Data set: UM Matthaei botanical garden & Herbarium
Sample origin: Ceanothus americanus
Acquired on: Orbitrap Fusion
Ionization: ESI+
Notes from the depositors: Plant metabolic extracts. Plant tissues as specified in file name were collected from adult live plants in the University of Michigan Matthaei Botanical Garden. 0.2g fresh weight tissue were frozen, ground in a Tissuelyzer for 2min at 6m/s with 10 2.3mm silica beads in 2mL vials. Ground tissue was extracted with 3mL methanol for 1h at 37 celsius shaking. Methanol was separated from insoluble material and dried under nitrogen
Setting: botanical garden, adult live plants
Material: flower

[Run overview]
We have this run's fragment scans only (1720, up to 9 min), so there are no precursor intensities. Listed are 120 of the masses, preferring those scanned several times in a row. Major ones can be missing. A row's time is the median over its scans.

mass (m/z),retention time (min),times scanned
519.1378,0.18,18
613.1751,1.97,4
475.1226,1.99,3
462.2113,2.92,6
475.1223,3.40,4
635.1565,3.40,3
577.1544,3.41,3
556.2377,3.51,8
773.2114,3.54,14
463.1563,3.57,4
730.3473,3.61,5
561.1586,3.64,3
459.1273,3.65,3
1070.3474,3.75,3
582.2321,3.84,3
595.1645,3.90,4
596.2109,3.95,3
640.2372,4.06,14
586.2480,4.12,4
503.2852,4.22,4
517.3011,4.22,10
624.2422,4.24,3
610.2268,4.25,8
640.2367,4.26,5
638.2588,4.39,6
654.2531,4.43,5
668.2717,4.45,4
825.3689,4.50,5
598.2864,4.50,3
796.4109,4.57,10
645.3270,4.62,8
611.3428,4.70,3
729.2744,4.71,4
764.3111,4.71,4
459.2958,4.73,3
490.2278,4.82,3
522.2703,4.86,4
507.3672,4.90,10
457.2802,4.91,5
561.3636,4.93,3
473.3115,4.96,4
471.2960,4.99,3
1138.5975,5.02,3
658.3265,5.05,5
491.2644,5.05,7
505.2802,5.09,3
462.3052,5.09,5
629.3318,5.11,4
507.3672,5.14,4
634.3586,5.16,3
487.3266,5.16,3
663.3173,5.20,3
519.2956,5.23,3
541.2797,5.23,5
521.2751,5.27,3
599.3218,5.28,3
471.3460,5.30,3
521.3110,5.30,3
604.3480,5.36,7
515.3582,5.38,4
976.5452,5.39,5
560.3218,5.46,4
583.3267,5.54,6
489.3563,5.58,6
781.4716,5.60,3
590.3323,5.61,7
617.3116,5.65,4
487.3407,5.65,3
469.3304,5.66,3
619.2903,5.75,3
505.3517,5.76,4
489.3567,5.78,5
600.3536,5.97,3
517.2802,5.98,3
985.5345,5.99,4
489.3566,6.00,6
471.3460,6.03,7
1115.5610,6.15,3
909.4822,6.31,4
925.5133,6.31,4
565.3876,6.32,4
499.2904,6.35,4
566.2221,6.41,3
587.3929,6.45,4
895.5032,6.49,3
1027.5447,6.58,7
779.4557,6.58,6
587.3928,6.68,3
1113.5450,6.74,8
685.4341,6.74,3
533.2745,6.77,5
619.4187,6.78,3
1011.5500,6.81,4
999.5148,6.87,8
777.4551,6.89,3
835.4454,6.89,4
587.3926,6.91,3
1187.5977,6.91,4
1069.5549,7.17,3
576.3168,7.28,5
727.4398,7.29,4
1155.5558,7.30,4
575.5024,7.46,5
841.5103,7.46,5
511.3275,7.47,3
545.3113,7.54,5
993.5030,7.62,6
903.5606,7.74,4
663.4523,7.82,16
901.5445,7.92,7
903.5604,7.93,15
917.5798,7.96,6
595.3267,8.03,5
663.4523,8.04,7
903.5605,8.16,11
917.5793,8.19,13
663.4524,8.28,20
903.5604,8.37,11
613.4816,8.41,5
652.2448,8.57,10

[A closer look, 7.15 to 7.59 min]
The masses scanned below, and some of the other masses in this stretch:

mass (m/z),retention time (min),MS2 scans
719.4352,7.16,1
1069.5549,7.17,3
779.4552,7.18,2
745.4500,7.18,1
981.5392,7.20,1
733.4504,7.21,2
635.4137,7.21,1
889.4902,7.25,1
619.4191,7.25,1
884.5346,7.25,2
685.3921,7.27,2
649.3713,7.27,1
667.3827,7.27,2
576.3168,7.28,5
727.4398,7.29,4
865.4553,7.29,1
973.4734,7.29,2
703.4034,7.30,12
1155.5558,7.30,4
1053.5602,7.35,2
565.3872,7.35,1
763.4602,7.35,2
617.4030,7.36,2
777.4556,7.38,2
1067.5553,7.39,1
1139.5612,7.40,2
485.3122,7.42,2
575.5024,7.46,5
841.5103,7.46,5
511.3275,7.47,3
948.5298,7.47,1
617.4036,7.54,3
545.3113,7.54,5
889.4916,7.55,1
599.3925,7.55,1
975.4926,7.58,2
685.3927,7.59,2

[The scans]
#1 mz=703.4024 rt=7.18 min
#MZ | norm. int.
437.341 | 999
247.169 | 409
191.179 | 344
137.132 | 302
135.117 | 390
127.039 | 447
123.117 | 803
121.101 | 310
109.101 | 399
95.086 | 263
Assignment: Tentative composition C37H60NaO11+. Another ion of the same compound would help confirm this.

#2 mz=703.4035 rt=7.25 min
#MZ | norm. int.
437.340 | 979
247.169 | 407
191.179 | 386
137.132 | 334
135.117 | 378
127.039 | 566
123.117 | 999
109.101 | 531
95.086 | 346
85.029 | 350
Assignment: Tentative composition C37H60NaO11+. Another ion of the same compound would help confirm this.

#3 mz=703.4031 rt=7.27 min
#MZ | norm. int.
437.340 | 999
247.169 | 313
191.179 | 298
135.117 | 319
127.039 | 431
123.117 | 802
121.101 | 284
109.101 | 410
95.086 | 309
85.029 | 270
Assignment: Tentative composition C37H60NaO11+. Another ion of the same compound would help confirm this.

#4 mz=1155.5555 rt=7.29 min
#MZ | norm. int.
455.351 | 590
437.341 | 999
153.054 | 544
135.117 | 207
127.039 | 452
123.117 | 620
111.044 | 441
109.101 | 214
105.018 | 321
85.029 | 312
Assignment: Low-mass fragments fit 127.039 C6H7O3+, 123.117 C9H15+, 111.044 C6H7O2+, 105.018 C3H5O4+, 85.029 C4H5O2+.

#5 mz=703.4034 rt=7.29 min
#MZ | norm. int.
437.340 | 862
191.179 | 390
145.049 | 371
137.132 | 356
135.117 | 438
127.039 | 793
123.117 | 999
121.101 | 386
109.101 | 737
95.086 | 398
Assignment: Tentative composition C37H60NaO11+. Another ion of the same compound would help confirm this.

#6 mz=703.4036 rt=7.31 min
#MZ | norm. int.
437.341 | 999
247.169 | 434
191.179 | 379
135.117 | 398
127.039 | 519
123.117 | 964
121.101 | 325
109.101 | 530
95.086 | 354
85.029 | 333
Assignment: Low-mass fragments fit 135.117 C10H15+, 127.039 C6H7O3+, 123.117 C9H15+, 109.101 C8H13+, 95.086 C7H11+. Candidate ion formulas, none certain: C39H59O11+ 0.52; C32H64O14P+ 0.20. The first would be C39H58O11 as [M+H]+.

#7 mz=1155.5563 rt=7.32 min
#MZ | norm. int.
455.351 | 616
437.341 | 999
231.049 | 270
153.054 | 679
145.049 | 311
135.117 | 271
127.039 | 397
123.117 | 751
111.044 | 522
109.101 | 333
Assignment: Low-mass fragments fit 135.117 C10H15+, 127.039 C6H7O3+, 123.117 C9H15+, 111.044 C6H7O2+, 109.101 C8H13+.

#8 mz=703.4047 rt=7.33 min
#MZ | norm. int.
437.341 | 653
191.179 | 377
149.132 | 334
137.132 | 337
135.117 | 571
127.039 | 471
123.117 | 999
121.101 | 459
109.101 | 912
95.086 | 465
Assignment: Tentative composition C39H59O11+. Another ion of the same compound would help confirm this.

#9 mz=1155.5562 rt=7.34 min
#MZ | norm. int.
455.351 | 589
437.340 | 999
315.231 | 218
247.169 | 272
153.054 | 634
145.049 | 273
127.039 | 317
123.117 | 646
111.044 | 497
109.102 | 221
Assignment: Low-mass fragments fit 127.039 C6H7O3+, 123.117 C9H15+, 111.044 C6H7O2+, 109.102 C8H13+.

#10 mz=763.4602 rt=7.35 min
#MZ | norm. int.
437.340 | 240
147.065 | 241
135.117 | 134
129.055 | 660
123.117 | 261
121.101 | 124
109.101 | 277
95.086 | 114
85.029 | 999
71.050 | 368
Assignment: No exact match. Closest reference: Pulchinenoside A, C=C(C)C1CCC2(C(=O)O)CCC3(C)C(CCC4C5(C)CCC(OC6OCC(O)C(O)C6OC6OC(C)C(O)C(O)C6O)C(C)(CO)C5CCC43C)C12 ([M+H]+ 751.4627), shifted by +12.0000 (+C). So [M+H]+ of C42H66O12. The scaffold is a hypothesis.

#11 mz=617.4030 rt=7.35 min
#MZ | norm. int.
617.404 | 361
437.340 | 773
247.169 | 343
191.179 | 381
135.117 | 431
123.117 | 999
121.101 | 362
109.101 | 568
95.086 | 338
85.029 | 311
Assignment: Precursor loses C6H12O6 to 437.340. Assigned product ions: 437.340 C30H45O2+, 191.179 C14H23+, 135.117 C10H15+, 123.117 C9H15+, 121.101 C9H13+, 109.101 C8H13+. C36H57O8+; most likely C36H56O8 as [M+H]+. No structure assigned.
Ranked candidates for C36H56O8 [M+H]+: CC(C)=CC1C=C(C2CCC3(C)C2CCC2C4(C)CCC(OC5OC(CO)C(O)C(O)C5O)C(C)(C)C4CCC23C)C(=O)O1, p=0.10; something else, p=0.90

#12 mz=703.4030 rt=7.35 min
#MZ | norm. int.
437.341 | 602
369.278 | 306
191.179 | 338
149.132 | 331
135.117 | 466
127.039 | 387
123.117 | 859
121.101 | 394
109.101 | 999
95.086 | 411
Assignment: Low-mass fragments fit 135.117 C10H15+, 123.117 C9H15+, 121.101 C9H13+, 109.101 C8H13+, 95.086 C7H11+. Candidate ion formulas, none certain: C32H64O14P+ 0.23; C39H59O11+ 0.19. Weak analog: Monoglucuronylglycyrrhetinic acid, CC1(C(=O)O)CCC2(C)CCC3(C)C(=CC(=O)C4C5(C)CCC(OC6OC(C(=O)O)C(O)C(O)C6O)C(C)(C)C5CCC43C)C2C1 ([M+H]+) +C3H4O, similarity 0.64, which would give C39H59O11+.

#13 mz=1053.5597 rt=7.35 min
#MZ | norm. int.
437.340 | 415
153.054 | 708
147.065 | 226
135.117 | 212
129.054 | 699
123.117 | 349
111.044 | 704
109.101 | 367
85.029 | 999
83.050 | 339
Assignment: Fragments: 437.340 C30H45O2+, 153.054 C8H9O3+, 129.054 C6H9O3+, 111.044 C6H7O2+, 109.101 C8H13+, 85.029 C4H5O2+. Ion formula C54H85O20+; adduct and structure open.

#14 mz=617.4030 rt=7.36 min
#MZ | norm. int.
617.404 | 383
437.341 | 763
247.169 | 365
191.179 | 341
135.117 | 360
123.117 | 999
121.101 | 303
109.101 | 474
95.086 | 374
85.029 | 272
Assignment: Precursor loses C6H12O6 to 437.341. Assigned ions: 437.341 C30H45O2+, 247.169 C16H23O2+, 135.117 C10H15+, 123.117 C9H15+, 109.101 C8H13+, 95.086 C7H11+. C36H57O8+; most likely C36H56O8 as [M+H]+. No structure assigned.
Ranked candidates for C36H56O8 [M+H]+: CC(C)=CC1C=C(C2CCC3(C)C2CCC2C4(C)CCC(OC5OC(CO)C(O)C(O)C5O)C(C)(C)C4CCC23C)C(=O)O1, p=0.10; something else, p=0.90

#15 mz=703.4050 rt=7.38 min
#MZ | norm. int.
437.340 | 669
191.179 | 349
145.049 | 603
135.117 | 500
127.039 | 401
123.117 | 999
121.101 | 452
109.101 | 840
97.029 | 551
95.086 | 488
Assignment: Tentative composition C39H59O11+. Another ion of the same compound would help confirm this.

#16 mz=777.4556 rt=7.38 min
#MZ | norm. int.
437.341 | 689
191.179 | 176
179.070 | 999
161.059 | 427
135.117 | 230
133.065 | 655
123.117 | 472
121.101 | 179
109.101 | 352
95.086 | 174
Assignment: Low-mass fragments fit 135.117 C10H15+, 123.117 C9H15+, 121.101 C9H13+, 109.101 C8H13+, 95.086 C7H11+.

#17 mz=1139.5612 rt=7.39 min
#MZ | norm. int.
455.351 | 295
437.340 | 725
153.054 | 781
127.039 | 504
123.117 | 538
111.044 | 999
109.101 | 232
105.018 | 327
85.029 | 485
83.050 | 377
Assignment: Low-mass fragments fit 127.039 C6H7O3+, 123.117 C9H15+, 111.044 C6H7O2+, 85.029 C4H5O2+, 83.050 C5H7O+.

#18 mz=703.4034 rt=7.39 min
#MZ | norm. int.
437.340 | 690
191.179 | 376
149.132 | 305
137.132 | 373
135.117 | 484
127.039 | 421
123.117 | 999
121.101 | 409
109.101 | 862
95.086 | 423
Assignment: Low-mass fragments fit 135.117 C10H15+, 123.117 C9H15+, 121.101 C9H13+, 109.101 C8H13+, 95.086 C7H11+. Candidate ion formulas, none certain: C39H59O11+ 0.30; C32H64O14P+ 0.24. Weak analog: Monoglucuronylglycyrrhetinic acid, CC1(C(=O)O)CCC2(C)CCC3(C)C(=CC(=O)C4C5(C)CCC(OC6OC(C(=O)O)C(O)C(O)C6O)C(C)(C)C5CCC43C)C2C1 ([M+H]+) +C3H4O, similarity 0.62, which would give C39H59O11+.

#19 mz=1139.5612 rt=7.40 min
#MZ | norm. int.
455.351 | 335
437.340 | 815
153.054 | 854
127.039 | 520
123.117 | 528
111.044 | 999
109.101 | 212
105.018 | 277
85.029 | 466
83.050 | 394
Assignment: Low-mass fragments fit 127.039 C6H7O3+, 123.117 C9H15+, 111.044 C6H7O2+, 85.029 C4H5O2+, 83.050 C5H7O+.

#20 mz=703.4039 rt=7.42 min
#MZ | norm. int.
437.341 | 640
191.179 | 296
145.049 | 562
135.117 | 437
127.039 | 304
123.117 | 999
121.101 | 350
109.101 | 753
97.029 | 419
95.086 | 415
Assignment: Tentative composition C39H59O11+. Another ion of the same compound would help confirm this.

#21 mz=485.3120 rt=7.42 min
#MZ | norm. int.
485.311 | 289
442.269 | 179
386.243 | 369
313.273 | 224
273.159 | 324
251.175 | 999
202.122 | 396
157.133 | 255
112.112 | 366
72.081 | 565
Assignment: Assigned product ions: 251.175 C14H23N2O2+, 202.122 C13H16NO+, 72.081 C4H10N+. C27H41N4O4+; most likely C27H40N4O4 as [M+H]+. No structure assigned.

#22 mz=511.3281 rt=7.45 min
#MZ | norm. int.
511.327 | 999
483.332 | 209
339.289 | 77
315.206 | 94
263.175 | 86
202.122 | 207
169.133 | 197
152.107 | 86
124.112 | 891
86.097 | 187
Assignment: Peaks explained: 483.332 C28H43N4O3+, 202.122 C13H16NO+, 169.133 C9H17N2O+, 124.112 C8H14N+. C29H43N4O4+; most likely C29H42N4O4 as [M+H]+. No structure assigned.

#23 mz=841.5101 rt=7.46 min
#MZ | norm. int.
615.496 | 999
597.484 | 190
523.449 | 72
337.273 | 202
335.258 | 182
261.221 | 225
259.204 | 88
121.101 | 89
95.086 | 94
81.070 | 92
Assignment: Low-mass fragments fit 121.101 C9H13+, 95.086 C7H11+, 81.070 C6H9+.

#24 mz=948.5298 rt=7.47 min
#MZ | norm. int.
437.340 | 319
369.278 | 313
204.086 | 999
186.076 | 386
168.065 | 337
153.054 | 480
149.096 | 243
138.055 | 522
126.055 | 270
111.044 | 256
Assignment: Low-mass fragments fit 126.055 C6H8NO2+, 111.044 C6H7O2+.

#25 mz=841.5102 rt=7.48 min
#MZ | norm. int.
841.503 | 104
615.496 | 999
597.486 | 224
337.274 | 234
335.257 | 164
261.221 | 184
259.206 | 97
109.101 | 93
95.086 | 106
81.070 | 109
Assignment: Low-mass fragments fit 109.101 C8H13+, 95.086 C7H11+, 81.070 C6H9+.

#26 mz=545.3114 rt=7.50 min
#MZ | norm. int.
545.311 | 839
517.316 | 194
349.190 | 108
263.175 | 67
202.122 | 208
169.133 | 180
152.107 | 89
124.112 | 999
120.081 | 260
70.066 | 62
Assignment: Precursor loses CO to 517.316. Low-mass fragments fit 124.112 C8H14N+, 120.081 C8H10N+, 70.066 C4H8N+.

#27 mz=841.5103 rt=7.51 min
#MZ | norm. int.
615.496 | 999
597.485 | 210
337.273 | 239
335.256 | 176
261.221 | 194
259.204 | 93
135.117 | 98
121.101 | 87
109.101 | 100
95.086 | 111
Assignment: Low-mass fragments fit 135.117 C10H15+, 121.101 C9H13+, 109.101 C8H13+, 95.086 C7H11+.

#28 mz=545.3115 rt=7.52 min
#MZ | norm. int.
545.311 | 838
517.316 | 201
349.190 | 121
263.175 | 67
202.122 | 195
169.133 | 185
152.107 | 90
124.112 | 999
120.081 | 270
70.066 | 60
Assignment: Precursor loses CO to 517.316. Low-mass fragments fit 124.112 C8H14N+, 120.081 C8H10N+, 70.066 C4H8N+.

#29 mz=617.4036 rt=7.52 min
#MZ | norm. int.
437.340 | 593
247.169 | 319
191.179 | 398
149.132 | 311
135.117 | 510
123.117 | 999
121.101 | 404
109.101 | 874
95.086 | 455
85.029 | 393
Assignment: Precursor loses C6H12O6 to 437.340. C36H57O8+; most likely C36H56O8 as [M+H]+. No structure assigned.
Ranked candidates for C36H56O8 [M+H]+: CC(C)=CC1C=C(C2CCC3(C)C2CCC2C4(C)CCC(OC5OC(CO)C(O)C(O)C5O)C(C)(C)C4CCC23C)C(=O)O1, p=0.10; something else, p=0.90

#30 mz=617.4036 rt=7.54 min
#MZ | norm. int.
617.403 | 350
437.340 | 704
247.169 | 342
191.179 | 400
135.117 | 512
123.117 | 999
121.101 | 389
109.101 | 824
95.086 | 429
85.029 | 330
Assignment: Precursor loses C6H12O6 to 437.340. Fragment formulas: 437.340 C30H45O2+, 123.117 C9H15+, 109.101 C8H13+. C36H57O8+; most likely C36H56O8 as [M+H]+. No structure assigned.
Ranked candidates for C36H56O8 [M+H]+: CC(C)=CC1C=C(C2CCC3(C)C2CCC2C4(C)CCC(OC5OC(CO)C(O)C(O)C5O)C(C)(C)C4CCC23C)C(=O)O1, p=0.10; something else, p=0.90

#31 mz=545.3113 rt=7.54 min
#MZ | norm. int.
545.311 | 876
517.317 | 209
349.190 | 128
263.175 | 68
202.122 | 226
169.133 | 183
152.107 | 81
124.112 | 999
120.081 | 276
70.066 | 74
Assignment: Precursor loses CO to 517.317. Low-mass fragments fit 124.112 C8H14N+, 120.081 C8H10N+, 70.066 C4H8N+.

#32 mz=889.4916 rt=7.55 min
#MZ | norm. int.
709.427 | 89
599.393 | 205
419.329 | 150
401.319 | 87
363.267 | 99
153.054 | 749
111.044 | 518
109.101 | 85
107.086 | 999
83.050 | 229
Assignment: Low-mass fragments fit 111.044 C6H7O2+, 109.101 C8H13+, 107.086 C8H11+, 83.050 C5H7O+.

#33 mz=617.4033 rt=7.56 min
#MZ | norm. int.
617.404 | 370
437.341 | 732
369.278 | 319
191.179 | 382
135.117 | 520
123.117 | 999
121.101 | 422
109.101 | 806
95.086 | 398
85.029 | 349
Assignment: Precursor loses C6H12O6 to 437.341. Assigned product ions: 437.341 C30H45O2+, 135.117 C10H15+, 123.117 C9H15+, 121.101 C9H13+, 109.101 C8H13+, 95.086 C7H11+. C36H57O8+; most likely C36H56O8 as [M+H]+. No structure assigned.
Ranked candidates for C36H56O8 [M+H]+: CC(C)=CC1C=C(C2CCC3(C)C2CCC2C4(C)CCC(OC5OC(CO)C(O)C(O)C5O)C(C)(C)C4CCC23C)C(=O)O1, p=0.10; something else, p=0.90

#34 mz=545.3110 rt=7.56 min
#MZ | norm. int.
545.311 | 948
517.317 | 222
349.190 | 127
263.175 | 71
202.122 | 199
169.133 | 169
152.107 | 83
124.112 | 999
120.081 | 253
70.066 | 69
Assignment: Precursor loses CO to 517.317. Low-mass fragments fit 124.112 C8H14N+, 120.081 C8H10N+, 70.066 C4H8N+.

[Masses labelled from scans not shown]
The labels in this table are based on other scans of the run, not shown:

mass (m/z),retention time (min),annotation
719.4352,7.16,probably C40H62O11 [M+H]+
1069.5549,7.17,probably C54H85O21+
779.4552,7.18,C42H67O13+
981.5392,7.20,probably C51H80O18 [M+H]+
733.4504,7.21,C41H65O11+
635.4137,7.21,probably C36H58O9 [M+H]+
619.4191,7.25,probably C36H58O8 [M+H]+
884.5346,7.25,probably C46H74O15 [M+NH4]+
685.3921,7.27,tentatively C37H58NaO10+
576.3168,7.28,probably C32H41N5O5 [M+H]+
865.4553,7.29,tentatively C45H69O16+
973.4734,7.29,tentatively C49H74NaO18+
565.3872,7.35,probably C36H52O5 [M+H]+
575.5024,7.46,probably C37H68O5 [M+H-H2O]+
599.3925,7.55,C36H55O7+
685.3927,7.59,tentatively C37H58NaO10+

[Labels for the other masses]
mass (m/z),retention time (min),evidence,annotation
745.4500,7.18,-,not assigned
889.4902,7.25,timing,probably [M+Na]+ of the molecule that gives 884.5346 (C46H74O15)
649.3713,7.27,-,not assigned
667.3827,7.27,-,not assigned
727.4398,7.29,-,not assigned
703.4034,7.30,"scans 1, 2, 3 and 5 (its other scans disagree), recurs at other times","tentatively C37H60NaO11+ (perhaps background, or a peak's tail)"
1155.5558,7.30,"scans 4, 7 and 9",not assigned
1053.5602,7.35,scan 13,C54H85O20+
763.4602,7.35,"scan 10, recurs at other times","probably C42H66O12 [M+H]+ (perhaps background, or a peak's tail)"
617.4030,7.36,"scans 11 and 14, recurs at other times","probably C36H56O8 [M+H]+ (perhaps background, or a peak's tail)"
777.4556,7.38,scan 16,not assigned
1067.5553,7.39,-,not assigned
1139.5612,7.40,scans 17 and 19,not assigned
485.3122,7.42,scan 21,probably C27H40N4O4 [M+H]+
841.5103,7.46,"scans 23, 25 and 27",not assigned
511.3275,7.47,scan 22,probably C29H42N4O4 [M+H]+
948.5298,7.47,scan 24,not assigned
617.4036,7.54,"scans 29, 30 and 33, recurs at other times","probably C36H56O8 [M+H]+ (perhaps background, or a peak's tail)"
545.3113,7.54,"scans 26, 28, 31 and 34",not assigned
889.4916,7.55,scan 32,not assigned
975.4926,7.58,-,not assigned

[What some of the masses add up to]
- At 7.25 min, 2 masses probably come from one molecule, C46H74O15: 884.5346 [M+NH4]+ and 889.4902 [M+Na]+.